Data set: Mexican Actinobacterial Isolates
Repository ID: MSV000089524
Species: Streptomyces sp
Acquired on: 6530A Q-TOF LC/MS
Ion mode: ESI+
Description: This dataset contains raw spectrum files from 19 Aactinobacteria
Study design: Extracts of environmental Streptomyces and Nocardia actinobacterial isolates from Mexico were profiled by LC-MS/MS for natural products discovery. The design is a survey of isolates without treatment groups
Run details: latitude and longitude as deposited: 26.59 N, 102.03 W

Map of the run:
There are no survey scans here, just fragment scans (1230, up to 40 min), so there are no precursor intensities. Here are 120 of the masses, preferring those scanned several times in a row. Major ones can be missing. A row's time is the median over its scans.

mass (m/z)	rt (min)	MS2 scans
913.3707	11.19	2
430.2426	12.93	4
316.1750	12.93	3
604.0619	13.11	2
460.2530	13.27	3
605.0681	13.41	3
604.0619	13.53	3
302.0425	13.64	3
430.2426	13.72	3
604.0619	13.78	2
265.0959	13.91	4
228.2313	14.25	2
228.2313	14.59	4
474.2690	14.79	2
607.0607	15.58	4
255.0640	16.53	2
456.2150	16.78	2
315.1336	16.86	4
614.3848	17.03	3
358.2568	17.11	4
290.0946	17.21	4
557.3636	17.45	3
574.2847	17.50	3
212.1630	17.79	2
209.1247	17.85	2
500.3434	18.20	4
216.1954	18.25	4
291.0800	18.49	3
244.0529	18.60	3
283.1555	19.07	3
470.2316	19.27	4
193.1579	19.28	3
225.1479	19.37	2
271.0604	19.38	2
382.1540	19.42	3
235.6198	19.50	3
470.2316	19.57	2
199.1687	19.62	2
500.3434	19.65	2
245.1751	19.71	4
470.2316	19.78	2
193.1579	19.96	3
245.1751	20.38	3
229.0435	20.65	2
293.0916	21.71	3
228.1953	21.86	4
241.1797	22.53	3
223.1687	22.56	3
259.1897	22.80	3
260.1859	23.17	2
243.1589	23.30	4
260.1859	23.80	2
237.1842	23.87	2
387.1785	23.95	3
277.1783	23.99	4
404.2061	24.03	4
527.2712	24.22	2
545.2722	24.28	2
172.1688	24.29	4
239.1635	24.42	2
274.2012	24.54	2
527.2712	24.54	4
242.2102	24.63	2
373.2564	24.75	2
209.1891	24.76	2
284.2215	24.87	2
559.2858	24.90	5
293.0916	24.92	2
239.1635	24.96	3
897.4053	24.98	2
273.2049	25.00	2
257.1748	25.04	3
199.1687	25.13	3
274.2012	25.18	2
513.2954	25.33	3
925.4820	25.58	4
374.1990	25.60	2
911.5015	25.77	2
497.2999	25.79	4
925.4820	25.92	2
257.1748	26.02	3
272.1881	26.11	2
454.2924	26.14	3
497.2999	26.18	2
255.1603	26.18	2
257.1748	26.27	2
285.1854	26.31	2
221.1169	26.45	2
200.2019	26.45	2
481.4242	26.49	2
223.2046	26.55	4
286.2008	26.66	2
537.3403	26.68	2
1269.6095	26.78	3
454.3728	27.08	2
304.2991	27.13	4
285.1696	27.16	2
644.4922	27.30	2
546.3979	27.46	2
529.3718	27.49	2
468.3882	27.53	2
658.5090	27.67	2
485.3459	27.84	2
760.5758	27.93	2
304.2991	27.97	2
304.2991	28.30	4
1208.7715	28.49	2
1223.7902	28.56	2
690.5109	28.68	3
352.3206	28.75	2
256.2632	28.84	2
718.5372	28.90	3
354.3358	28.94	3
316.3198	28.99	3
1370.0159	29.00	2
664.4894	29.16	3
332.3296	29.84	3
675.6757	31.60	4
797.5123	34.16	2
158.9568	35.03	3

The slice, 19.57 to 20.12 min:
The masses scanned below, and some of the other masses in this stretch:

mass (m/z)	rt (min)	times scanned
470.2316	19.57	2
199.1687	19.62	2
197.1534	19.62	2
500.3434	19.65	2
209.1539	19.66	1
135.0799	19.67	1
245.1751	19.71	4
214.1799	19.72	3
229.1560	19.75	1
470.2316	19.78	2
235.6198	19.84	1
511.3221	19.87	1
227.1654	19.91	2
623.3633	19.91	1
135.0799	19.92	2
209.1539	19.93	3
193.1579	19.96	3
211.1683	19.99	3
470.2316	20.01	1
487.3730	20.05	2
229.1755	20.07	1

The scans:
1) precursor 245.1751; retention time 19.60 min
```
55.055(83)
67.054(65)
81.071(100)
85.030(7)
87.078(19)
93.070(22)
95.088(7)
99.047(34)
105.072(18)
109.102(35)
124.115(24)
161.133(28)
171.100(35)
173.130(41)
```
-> Best ion formula, uncertain: C13H25O4+. This scan alone may not settle the call.

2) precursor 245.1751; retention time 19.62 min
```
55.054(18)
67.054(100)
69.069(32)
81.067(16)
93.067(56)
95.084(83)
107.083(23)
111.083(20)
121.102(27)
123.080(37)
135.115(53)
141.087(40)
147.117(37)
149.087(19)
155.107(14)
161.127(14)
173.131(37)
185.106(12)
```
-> Peaks explained: 135.115 C10H15+, 95.084 C7H11+, 67.054 C5H7+. The ion is C13H25O4+.
Possible structures for C13H24O4 [M+H]+ (probability): Trihomononactic acid, CCCC(O)C(C)C1CCC(C(C)C(=O)O)O1, p=10% | something else, p=90%

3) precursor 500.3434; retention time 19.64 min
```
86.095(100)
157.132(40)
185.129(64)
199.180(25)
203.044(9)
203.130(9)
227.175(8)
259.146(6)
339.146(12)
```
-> Ion C24H46N5O6+, likely [M+H]+ of C24H45N5O6; structure open.

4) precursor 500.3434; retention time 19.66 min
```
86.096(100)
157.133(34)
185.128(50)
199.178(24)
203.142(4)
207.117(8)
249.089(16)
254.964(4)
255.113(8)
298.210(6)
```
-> Assigned ions: 207.117 C16H15+, 185.128 C9H17N2O2+, 157.133 C8H17N2O+, 86.096 C5H12N+. Ion C24H46N5O6+, likely [M+H]+ of C24H45N5O6; structure open.

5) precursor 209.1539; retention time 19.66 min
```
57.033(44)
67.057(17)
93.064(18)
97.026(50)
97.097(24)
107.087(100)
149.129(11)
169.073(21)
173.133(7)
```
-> Best ion formula, uncertain: C13H21O2+.

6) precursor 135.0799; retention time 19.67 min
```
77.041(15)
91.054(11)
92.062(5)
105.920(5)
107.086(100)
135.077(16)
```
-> Ion C9H11O+, likely [M+H]+ of C9H10O; structure open.
Possible structures for C9H10O [M+H]+ (probability): 2,4-Dimethylbenzaldehyde, Cc1ccc(C=O)c(C)c1, p=30% | 3,4-Dimethylbenzaldehyde, Cc1ccc(C=O)cc1C, p=6% | 3-ethylidenebicyclo[2.2.1]hept-5-en-2-one, CC=C1C(=O)C2C=CC1C2, p=3% | something else, p=61%

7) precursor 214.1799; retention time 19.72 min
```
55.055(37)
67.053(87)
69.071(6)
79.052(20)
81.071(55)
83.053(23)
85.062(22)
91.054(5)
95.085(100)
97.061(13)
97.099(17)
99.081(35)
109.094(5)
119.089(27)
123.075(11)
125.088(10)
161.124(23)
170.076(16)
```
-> The ion is C12H24NO2+.

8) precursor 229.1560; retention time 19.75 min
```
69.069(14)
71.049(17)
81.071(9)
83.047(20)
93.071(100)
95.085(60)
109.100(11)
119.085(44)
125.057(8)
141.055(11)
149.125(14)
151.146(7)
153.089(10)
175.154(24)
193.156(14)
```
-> By mass alone: 93.071 C7H9+, 81.071 C6H9+, 69.069 C5H9+. Formula candidates: C11H21N2O3+ 0.40. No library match.

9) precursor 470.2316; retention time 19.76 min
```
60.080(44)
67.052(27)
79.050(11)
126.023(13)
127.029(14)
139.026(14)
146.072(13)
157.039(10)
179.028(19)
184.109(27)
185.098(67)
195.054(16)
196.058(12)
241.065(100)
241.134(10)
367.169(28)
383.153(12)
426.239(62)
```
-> Mass differences fit CO2 to 426.239. By mass alone: 60.080 C3H10N+. No formula scored well. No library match.

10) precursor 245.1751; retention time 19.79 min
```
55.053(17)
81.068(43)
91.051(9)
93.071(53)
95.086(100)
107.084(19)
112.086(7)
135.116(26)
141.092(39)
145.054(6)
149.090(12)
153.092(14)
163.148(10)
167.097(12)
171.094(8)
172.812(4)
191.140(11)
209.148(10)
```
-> Best ion formula, uncertain: C13H25O4+.

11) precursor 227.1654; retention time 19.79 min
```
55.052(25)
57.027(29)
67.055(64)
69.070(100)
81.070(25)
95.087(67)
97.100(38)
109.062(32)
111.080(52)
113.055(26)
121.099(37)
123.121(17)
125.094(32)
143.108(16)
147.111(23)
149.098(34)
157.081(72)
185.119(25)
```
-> Mass differences fit C3H6 to 185.119. Fragment formulas: 95.087 C7H11+, 69.070 C5H9+, 67.055 C5H7+. Best ion formula, uncertain: C13H23O3+.

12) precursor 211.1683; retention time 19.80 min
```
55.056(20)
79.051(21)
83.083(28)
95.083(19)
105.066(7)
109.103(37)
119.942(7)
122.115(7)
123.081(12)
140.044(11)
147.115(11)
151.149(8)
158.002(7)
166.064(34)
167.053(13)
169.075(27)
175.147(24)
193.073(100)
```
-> Mass differences fit 2 H2O to 175.147. The ion is C13H23O2+. This scan alone may not settle the call.

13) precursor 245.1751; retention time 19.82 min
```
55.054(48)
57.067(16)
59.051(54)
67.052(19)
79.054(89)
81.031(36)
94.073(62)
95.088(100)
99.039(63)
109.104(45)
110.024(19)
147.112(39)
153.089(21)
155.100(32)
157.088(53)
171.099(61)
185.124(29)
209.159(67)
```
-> Best ion formula, uncertain: C13H25O4+. This scan alone may not settle the call. Much of the strong signal is not assigned to this ion.

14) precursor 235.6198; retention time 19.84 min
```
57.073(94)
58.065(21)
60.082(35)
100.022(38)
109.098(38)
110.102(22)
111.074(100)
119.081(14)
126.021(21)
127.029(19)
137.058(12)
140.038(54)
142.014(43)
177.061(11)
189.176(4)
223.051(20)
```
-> No formula scored well. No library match.

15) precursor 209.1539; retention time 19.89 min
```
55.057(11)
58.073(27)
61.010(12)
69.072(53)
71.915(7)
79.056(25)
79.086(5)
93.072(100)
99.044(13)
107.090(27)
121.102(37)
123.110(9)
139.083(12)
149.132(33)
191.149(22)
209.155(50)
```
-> Mass differences fit C2H4O2 to 149.132. Fragments: 149.132 C11H17+, 121.102 C9H13+. The ion is C13H21O2+. Much of the strong signal is not assigned to this ion.

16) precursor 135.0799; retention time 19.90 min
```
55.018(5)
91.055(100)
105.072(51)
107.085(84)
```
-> Ion C9H11O+, likely [M+H]+ of C9H10O; structure open.
Possible structures for C9H10O [M+H]+ (probability): 3,4-Dimethylbenzaldehyde, Cc1ccc(C=O)cc1C, p=10% | 2,4-Dimethylbenzaldehyde, Cc1ccc(C=O)c(C)c1, p=10% | something else, p=80%

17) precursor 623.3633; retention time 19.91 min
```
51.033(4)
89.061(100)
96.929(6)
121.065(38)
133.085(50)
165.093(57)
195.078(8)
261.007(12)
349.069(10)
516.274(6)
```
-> Tentatively OCCOCCOCCOCCOCCOCCOCCOCCOCCOCCOCCOCCOc1ccccc1 (C30H54O13, [M+H]+). Likely class: Phenol ethers.
Possible structures for C30H54O13 [M+H]+ (probability): OCCOCCOCCOCCOCCOCCOCCOCCOCCOCCOCCOCCOc1ccccc1, p=69% | something else, p=31%

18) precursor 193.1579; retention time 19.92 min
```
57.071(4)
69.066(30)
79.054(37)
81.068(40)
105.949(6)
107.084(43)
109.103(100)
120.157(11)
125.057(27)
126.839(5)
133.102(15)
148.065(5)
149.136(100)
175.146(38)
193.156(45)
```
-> Mass differences fit H2O to 175.146. Best ion formula, uncertain: C13H21O+. This ion alone may not settle the call. Much of the strong signal is not assigned to this ion.

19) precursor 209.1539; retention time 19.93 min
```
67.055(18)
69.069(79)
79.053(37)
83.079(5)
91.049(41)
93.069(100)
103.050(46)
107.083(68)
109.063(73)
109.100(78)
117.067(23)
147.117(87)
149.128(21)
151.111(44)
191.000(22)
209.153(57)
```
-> The ion is C13H21O2+.

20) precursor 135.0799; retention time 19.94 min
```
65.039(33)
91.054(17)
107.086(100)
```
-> Fragments: 107.086 C8H11+, 91.054 C7H7+, 65.039 C5H5+. Ion C9H11O+, likely [M+H]+ of C9H10O; structure open.
Possible structures for C9H10O [M+H]+ (probability): 2,4-Dimethylbenzaldehyde, Cc1ccc(C=O)c(C)c1, p=23% | 3,4-Dimethylbenzaldehyde, Cc1ccc(C=O)cc1C, p=7% | 3,5-Dimethylbenzaldehyde, Cc1cc(C)cc(C=O)c1, p=4% | something else, p=66%

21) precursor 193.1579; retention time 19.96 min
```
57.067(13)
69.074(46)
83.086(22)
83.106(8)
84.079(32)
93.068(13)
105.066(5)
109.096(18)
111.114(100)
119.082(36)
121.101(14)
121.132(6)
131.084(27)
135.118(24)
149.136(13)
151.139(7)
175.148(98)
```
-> Mass differences fit H2O to 175.148. By mass alone: 135.118 C10H15+, 121.101 C9H13+, 83.086 C6H11+. No formula scored well. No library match.

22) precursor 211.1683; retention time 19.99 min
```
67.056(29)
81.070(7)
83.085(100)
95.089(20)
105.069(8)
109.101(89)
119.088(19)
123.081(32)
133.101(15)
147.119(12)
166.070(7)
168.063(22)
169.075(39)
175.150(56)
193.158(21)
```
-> Mass differences fit H2O to 193.158. Best ion formula, uncertain: C13H23O2+.
Possible structures (probability): 2-[(6S)-6-methyloctyl]-2H-uran-5-one, CCC(C)CCCCCC1C=CC(=O)O1 as [M+H]+, p=11% | 2-hexyl-2,5-dimethyl-3H-pyran-6-one, CCCCCCC1(C)CC=C(C)C(=O)O1 as [M+H]+, p=4% | 4,10-dihydroxy-10-methyl-dodecan-4-olide, CCC(C)(O)CCCCCC1CCC(=O)O1 as [M+H-H2O]+, p=4% | something else, p=81%

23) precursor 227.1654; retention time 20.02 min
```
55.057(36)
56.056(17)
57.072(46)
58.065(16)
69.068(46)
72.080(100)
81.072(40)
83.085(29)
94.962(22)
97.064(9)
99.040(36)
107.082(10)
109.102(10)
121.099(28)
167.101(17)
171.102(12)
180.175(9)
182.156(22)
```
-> Mass differences fit C4H8 to 171.102. Best ion formula, uncertain: C13H23O3+. Much of the strong signal is not assigned to this ion.

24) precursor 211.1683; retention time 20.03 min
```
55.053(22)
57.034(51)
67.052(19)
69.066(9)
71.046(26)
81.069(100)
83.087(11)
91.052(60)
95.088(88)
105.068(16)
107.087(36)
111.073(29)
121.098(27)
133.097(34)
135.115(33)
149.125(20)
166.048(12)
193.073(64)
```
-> Best ion formula, uncertain: C13H23O2+. This scan alone may not settle the call. Much of the strong signal is not assigned to this ion.

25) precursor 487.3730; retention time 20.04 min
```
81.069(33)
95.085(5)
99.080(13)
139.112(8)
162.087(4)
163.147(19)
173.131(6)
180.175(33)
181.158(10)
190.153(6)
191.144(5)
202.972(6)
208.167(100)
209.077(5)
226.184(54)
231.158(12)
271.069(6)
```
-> Best ion formula, uncertain: C26H51N2O6+.
Possible structures for C13H25NO3 [2M+H]+ (probability): 13-amino-13-oxotridecanoic acid, NC(=O)CCCCCCCCCCCC(=O)O (in silico), p=18% | something else, p=82%

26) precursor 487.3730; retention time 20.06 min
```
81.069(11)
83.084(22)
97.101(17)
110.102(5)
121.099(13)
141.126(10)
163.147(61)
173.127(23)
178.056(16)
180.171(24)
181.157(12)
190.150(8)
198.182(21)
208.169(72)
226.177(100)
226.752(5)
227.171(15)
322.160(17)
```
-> Best ion formula, uncertain: C26H51N2O6+.

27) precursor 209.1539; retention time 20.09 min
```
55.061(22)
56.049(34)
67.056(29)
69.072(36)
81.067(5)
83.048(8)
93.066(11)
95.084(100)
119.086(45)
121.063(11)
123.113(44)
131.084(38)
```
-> Best ion formula, uncertain: C13H21O2+.
Possible structures for C13H20O2 [M+H]+ (probability): CC1CC=C2C(C)(C)CC(=O)CC2(C)O1, p=17% | CC(=O)C1OC1C1C(C)=CCCC1(C)C, p=3% | something else, p=80%

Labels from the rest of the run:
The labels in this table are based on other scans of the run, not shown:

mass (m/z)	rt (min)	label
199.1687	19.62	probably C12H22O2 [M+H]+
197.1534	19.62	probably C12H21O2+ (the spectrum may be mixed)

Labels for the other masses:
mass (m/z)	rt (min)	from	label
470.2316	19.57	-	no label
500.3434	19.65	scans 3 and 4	probably C24H45N5O6 [M+H]+
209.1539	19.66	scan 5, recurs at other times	tentatively C13H21O2+ (perhaps background, or a peak's tail)
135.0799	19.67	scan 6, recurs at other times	probably C9H10O [M+H]+ (perhaps background, or a peak's tail)
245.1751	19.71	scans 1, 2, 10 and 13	tentatively C13H25O4+
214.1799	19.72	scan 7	C12H24NO2+
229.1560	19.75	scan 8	no label
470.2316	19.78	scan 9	no label
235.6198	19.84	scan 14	no label
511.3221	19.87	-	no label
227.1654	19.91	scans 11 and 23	tentatively C13H23O3+
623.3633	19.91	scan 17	tentatively OCCOCCOCCOCCOCCOCCOCCOCCOCCOCCOCCOCCOc1ccccc1, C30H54O13 [M+H]+, usually a lab contaminant
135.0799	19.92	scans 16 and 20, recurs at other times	probably C9H10O [M+H]+ (perhaps background, or a peak's tail)
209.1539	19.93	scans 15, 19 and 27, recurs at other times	probably C13H21O2+ (the spectrum may be mixed) (perhaps background, or a peak's tail)
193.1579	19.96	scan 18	tentatively C13H21O+ (the spectrum may be mixed)
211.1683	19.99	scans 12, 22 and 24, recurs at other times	probably C13H23O2+ (perhaps background, or a peak's tail)
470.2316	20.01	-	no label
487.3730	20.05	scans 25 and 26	tentatively C26H51N2O6+
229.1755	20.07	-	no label